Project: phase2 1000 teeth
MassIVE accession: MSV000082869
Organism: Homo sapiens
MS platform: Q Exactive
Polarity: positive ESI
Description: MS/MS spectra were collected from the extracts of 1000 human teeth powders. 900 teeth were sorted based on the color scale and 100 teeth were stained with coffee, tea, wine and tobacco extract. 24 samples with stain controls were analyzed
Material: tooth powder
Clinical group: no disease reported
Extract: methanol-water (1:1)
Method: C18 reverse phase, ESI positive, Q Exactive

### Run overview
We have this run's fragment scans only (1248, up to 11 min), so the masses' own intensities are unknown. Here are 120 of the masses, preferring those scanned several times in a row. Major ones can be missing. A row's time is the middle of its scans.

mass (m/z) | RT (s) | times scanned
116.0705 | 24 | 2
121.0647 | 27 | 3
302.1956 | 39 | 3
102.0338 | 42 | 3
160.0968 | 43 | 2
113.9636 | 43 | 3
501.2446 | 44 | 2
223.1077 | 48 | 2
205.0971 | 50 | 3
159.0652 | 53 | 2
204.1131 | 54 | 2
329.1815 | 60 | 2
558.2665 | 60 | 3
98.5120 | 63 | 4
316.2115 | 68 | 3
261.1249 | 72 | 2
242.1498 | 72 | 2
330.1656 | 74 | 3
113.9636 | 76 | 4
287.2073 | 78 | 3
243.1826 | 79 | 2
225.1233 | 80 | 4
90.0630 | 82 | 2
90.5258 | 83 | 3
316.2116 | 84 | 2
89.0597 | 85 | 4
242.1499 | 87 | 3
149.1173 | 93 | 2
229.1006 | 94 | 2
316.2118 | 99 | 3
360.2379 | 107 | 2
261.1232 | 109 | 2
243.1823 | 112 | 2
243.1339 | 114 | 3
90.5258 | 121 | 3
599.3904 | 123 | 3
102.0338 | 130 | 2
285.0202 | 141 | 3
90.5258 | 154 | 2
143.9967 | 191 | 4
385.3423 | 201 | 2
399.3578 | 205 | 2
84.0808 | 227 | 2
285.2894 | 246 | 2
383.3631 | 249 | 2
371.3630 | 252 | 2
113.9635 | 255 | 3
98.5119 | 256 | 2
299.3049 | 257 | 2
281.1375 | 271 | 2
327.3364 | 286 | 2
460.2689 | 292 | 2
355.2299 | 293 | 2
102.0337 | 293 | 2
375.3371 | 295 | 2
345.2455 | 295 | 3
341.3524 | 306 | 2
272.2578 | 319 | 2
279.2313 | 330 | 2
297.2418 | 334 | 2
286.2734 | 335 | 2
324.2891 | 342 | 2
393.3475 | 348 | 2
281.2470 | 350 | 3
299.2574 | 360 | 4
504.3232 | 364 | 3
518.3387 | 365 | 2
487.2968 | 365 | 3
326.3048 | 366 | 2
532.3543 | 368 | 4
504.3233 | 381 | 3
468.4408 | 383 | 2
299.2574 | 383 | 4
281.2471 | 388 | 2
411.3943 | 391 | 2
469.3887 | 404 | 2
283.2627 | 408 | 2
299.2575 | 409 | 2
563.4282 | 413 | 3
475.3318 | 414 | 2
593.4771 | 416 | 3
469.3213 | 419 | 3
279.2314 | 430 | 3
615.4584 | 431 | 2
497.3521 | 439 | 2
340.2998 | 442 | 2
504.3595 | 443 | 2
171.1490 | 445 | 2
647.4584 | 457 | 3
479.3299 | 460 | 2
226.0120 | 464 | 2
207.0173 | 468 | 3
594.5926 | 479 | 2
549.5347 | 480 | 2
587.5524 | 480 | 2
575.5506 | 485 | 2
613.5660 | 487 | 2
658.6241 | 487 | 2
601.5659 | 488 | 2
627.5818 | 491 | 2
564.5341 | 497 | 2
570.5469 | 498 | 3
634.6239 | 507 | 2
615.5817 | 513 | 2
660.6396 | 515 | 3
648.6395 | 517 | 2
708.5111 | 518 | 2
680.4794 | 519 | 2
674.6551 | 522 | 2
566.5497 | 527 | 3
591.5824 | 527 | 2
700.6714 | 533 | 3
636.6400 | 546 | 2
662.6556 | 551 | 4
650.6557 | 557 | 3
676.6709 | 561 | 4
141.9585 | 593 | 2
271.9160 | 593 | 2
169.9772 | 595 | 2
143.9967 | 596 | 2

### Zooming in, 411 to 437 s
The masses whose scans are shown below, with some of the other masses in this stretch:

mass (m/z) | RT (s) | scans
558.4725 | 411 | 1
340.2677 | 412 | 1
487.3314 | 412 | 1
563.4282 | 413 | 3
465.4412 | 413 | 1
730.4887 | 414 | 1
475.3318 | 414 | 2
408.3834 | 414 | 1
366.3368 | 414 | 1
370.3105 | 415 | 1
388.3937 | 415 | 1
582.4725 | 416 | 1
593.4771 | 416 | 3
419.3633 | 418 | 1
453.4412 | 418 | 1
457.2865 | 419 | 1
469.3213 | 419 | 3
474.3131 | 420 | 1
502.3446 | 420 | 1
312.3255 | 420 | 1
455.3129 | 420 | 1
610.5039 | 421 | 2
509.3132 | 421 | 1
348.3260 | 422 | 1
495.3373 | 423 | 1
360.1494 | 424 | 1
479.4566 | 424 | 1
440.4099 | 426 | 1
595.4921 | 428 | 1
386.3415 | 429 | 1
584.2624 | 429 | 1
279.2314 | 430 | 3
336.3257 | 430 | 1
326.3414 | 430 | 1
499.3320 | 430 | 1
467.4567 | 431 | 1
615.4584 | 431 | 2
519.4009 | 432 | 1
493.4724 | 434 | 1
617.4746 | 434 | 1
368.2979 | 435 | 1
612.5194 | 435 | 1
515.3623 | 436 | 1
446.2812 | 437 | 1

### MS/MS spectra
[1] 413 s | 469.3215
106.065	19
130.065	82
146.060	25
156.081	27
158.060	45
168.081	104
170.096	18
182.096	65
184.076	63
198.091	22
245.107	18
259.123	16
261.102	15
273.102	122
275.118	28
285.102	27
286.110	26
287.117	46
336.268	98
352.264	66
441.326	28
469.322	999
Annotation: Losses from the precursor: CO to 441.326. Fragments with one fitting formula: 170.096 C12H12N+, 156.081 C11H10N+, 130.065 C9H8N+, 106.065 C7H8N+. Commonly read as 130.065 (indole methylene), though other structures fit. Tentative formulas, best first: C32H41N2O+, score 0.12.

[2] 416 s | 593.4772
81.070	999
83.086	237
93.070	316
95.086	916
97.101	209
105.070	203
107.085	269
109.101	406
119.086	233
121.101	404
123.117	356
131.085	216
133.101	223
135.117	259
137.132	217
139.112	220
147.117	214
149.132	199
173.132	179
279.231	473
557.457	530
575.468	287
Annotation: Assigned product ions: 557.457 C36H61O4+, 95.086 C7H11+, 81.070 C6H9+. Ion formula probably C36H65O6+.

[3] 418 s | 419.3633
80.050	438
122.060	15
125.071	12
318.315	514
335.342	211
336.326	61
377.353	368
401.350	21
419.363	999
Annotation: Peaks explained: 377.353 C24H45N2O+, 335.342 C22H43N2+, 318.315 C22H40N+, 80.050 C5H6N+. The ion is C26H47N2O2+.

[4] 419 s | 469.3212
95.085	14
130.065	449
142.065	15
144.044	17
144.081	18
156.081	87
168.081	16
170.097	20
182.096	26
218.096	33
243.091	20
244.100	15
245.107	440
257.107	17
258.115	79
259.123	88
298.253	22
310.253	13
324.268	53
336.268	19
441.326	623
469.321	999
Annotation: Losses from the precursor: CO to 441.326. Fragments with one fitting formula: 156.081 C11H10N+, 130.065 C9H8N+. Commonly read as 130.065 (indole methylene), though other structures fit. Tentative formulas, best first: C32H41N2O+, score 0.47.

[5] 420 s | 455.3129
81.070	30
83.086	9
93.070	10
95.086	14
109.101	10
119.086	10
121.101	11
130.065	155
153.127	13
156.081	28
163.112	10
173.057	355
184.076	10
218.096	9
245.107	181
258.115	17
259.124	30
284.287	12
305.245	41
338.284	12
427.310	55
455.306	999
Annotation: Fragments with one fitting formula: 156.081 C11H10N+, 130.065 C9H8N+, 81.070 C6H9+. Commonly read as 130.065 (indole methylene), though other structures fit.

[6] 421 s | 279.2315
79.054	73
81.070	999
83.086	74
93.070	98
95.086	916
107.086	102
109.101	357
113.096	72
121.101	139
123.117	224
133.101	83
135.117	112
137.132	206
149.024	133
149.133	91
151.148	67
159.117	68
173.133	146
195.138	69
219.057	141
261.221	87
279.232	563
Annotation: Fragment formulas: 137.132 C10H17+, 123.117 C9H15+, 121.101 C9H13+, 109.101 C8H13+, 95.086 C7H11+, 81.070 C6H9+. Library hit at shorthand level: FA 18:3 | C18H30O2 | [M+H]+. Double-bond position and branching are not determined.

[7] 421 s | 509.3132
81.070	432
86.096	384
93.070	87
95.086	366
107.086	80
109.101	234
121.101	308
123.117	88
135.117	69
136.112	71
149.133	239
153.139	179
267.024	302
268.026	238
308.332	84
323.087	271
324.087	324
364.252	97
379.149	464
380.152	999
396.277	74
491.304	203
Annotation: Losses from the precursor: H2O to 491.304. Fragments with one fitting formula: 149.133 C11H17+, 121.101 C9H13+, 95.086 C7H11+, 86.096 C5H12N+, 81.070 C6H9+. Commonly read as 86.096 (leucine or isoleucine immonium), though other structures fit.

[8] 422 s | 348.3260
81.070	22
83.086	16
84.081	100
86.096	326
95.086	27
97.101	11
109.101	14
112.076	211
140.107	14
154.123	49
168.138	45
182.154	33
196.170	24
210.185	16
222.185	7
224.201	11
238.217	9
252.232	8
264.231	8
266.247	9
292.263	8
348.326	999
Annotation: Assigned product ions: 112.076 C6H10NO+, 86.096 C5H12N+, 84.081 C5H10N+. The ion is C23H42NO+.

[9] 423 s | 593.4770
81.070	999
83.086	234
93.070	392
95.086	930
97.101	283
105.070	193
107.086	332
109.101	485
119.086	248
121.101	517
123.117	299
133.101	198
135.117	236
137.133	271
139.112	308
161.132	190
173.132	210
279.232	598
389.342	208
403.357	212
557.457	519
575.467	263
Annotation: Assigned ions: 557.457 C36H61O4+, 279.232 C18H31O2+, 95.086 C7H11+, 81.070 C6H9+. Ion formula probably C36H65O6+.

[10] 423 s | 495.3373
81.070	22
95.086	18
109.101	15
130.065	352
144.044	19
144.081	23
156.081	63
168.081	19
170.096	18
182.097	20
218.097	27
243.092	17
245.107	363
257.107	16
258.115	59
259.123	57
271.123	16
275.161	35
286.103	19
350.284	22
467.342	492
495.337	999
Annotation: Losses from the precursor: CO to 467.342. Fragments with one fitting formula: 156.081 C11H10N+, 130.065 C9H8N+. Commonly read as 130.065 (indole methylene), though other structures fit.

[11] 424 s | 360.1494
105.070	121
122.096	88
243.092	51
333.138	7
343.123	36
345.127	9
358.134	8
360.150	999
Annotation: Fragment formulas: 243.092 C17H11N2+, 105.070 C8H9+. Ion formula probably C25H18N3+.
Chance of each structure for C25H17N3 [M+H]+:
- Turbomycin A, C1=Nc2ccccc2C1=C(c1c[nH]c2ccccc12)c1c[nH]c2ccccc12: 0.17
- not listed: 0.83

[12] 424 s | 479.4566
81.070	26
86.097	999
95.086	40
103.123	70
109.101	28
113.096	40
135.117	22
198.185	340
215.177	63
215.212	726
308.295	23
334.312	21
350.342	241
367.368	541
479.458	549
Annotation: Peaks explained: 367.368 C23H47N2O+, 350.342 C23H44NO+, 215.212 C12H27N2O+, 198.185 C12H24NO+, 103.123 C5H15N2+, 86.097 C5H12N+. Likely formula C30H58N2O2 ([M+H]+, ion C30H59N2O2+).

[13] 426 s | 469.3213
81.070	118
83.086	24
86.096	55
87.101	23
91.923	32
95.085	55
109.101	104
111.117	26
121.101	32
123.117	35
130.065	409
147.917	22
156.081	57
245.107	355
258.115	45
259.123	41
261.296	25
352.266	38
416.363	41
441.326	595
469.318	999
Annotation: Losses from the precursor: CO to 441.326. Fragments with one fitting formula: 156.081 C11H10N+, 130.065 C9H8N+, 109.101 C8H13+, 95.085 C7H11+, 81.070 C6H9+. Commonly read as 130.065 (indole methylene), though other structures fit. Tentative formulas, best first: C32H41N2O+, score 0.26.

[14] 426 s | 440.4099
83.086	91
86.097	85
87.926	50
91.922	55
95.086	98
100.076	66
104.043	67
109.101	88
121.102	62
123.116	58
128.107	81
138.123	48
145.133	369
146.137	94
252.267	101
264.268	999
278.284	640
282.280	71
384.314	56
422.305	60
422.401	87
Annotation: Likely the lipid Cer 27:1;O2 (C27H53NO3, [M+H]+).

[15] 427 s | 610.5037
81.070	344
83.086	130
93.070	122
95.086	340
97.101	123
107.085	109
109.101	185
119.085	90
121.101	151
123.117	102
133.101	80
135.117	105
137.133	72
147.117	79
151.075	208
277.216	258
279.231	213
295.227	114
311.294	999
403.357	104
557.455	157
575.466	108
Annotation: Losses from the precursor: H2O + NH3 to 575.466. Fragments: 311.294 C20H39O2+, 95.086 C7H11+, 81.070 C6H9+. Likely formula C36H64O6 ([M+NH4]+, ion C36H68NO6+).

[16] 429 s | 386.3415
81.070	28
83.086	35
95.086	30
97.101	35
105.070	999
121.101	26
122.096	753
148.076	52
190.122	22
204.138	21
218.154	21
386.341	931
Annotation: Assigned product ions: 148.076 C9H10NO+, 122.096 C8H12N+, 105.070 C8H9+. Tentatively the lipid FA 18:1 amide of phenethylamine (C26H43NO, [M+H]+).

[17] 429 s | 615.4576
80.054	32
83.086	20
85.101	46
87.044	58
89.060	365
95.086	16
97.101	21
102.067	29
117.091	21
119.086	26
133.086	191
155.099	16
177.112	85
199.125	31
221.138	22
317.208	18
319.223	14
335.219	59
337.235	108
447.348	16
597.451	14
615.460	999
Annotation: Ion formula probably C36H64NaO6+. This scan alone may not settle the call.

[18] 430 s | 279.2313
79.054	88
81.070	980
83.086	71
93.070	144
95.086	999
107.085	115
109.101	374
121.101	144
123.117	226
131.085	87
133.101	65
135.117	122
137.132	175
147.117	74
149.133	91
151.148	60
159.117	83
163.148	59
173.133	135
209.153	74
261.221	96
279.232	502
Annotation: Fragments: 123.117 C9H15+, 109.101 C8H13+, 95.086 C7H11+, 81.070 C6H9+. FA 18:3, C18H30O2, [M+H]+ (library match). The chain is known only by its carbons and double bonds.

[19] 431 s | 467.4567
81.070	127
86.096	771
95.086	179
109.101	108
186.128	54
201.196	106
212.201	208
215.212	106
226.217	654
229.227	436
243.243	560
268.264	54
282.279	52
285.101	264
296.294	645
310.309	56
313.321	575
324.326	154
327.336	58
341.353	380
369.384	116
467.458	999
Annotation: Tentative formulas, best first: C29H59N2O2+, score 0.55. Top candidate: [M+H]+ of C29H58N2O2. Assuming C29H59N2O2+: assigned product ions: 313.321 C19H41N2O+, 296.294 C19H38NO+, 226.217 C14H28NO+, 86.096 C5H12N+.

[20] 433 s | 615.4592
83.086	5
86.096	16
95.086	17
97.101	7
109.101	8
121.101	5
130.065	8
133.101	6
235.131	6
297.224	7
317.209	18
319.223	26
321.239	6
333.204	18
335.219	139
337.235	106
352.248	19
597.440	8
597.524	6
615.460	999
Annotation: Fragments with one fitting formula: 130.065 C9H8N+, 109.101 C8H13+, 97.101 C7H13+, 95.086 C7H11+, 86.096 C5H12N+.

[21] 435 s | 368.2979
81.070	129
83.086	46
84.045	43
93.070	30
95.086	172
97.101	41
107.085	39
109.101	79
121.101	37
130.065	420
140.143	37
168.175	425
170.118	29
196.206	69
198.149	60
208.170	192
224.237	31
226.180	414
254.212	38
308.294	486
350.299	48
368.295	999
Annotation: Fragments with one fitting formula: 168.175 C11H22N+, 130.065 C9H8N+, 109.101 C8H13+, 95.086 C7H11+, 81.070 C6H9+. Commonly read as 130.065 (indole methylene), though other structures fit. Tentative formulas, best first: C22H42NOS+, score 0.35.

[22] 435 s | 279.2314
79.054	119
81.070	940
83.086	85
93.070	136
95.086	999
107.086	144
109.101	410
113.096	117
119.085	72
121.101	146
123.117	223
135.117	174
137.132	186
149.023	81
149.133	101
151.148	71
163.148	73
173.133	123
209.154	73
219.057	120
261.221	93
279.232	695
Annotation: Peaks explained: 137.132 C10H17+, 135.117 C10H15+, 123.117 C9H15+, 109.101 C8H13+, 95.086 C7H11+, 81.070 C6H9+. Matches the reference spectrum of FA 18:3: C18H30O2, ion [M+H]+.

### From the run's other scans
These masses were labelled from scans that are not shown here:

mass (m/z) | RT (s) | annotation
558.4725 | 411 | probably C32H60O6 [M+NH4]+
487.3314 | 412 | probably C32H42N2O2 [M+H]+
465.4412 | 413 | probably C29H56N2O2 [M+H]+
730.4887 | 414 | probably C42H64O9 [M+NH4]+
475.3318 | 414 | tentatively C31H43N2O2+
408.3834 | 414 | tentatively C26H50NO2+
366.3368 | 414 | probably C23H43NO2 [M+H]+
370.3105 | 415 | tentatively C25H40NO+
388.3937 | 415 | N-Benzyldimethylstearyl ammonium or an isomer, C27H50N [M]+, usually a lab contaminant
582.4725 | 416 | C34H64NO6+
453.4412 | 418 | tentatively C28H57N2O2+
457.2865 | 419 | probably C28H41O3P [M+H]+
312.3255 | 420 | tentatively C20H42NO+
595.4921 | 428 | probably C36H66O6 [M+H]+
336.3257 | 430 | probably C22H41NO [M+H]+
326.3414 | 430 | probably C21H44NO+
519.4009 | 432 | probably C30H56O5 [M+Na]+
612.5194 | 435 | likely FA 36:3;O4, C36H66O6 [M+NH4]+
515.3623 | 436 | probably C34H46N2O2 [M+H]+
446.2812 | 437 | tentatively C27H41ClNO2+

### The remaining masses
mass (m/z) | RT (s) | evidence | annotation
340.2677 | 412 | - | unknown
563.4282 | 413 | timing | probably [M+Na]+ of the molecule that gives 558.4725 (C32H60O6)
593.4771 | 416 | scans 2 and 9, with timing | probably [M+H]+ of the molecule that gives 610.5039 (C36H64O6)
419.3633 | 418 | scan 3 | C26H47N2O2+
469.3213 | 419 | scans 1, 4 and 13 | unknown
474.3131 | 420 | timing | probably [M+NH4]+ of the molecule that gives 457.2865 (C28H41O3P)
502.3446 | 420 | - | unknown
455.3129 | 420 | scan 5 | unknown
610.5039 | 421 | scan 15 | probably C36H64O6 [M+NH4]+
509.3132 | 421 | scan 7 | unknown
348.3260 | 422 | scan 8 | C23H42NO+
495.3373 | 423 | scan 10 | unknown
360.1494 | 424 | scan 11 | tentatively C25H18N3+
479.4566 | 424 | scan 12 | probably C30H58N2O2 [M+H]+
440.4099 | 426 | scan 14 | likely Cer 27:1;O2, C27H53NO3 [M+H]+
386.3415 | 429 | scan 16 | tentatively FA 18:1 amide of phenethylamine, C26H43NO [M+H]+
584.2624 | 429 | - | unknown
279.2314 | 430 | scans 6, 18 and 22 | putatively FA 18:3, C18H30O2 [M+H]+
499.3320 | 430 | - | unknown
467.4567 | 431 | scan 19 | unknown
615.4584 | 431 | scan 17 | tentatively C36H64NaO6+
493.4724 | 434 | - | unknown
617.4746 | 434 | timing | probably [M+Na]+ of the molecule that gives 612.5194 (likely FA 36:3;O4)
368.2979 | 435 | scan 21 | unknown

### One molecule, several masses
- At 411 s, 2 masses probably come from one molecule, C32H60O6: 558.4725 [M+NH4]+ and 563.4282 [M+Na]+.
- At 419 s, 2 masses probably come from one molecule, C28H41O3P: 457.2865 [M+H]+ and 474.3131 [M+NH4]+.
- At 421 s, 2 masses probably come from one molecule, C36H64O6: 610.5039 [M+NH4]+ and 593.4771 [M+H]+.
- At 435 s, 2 masses probably come from one molecule, likely FA 36:3;O4 (C36H66O6): 612.5194 [M+NH4]+ and 617.4746 [M+Na]+.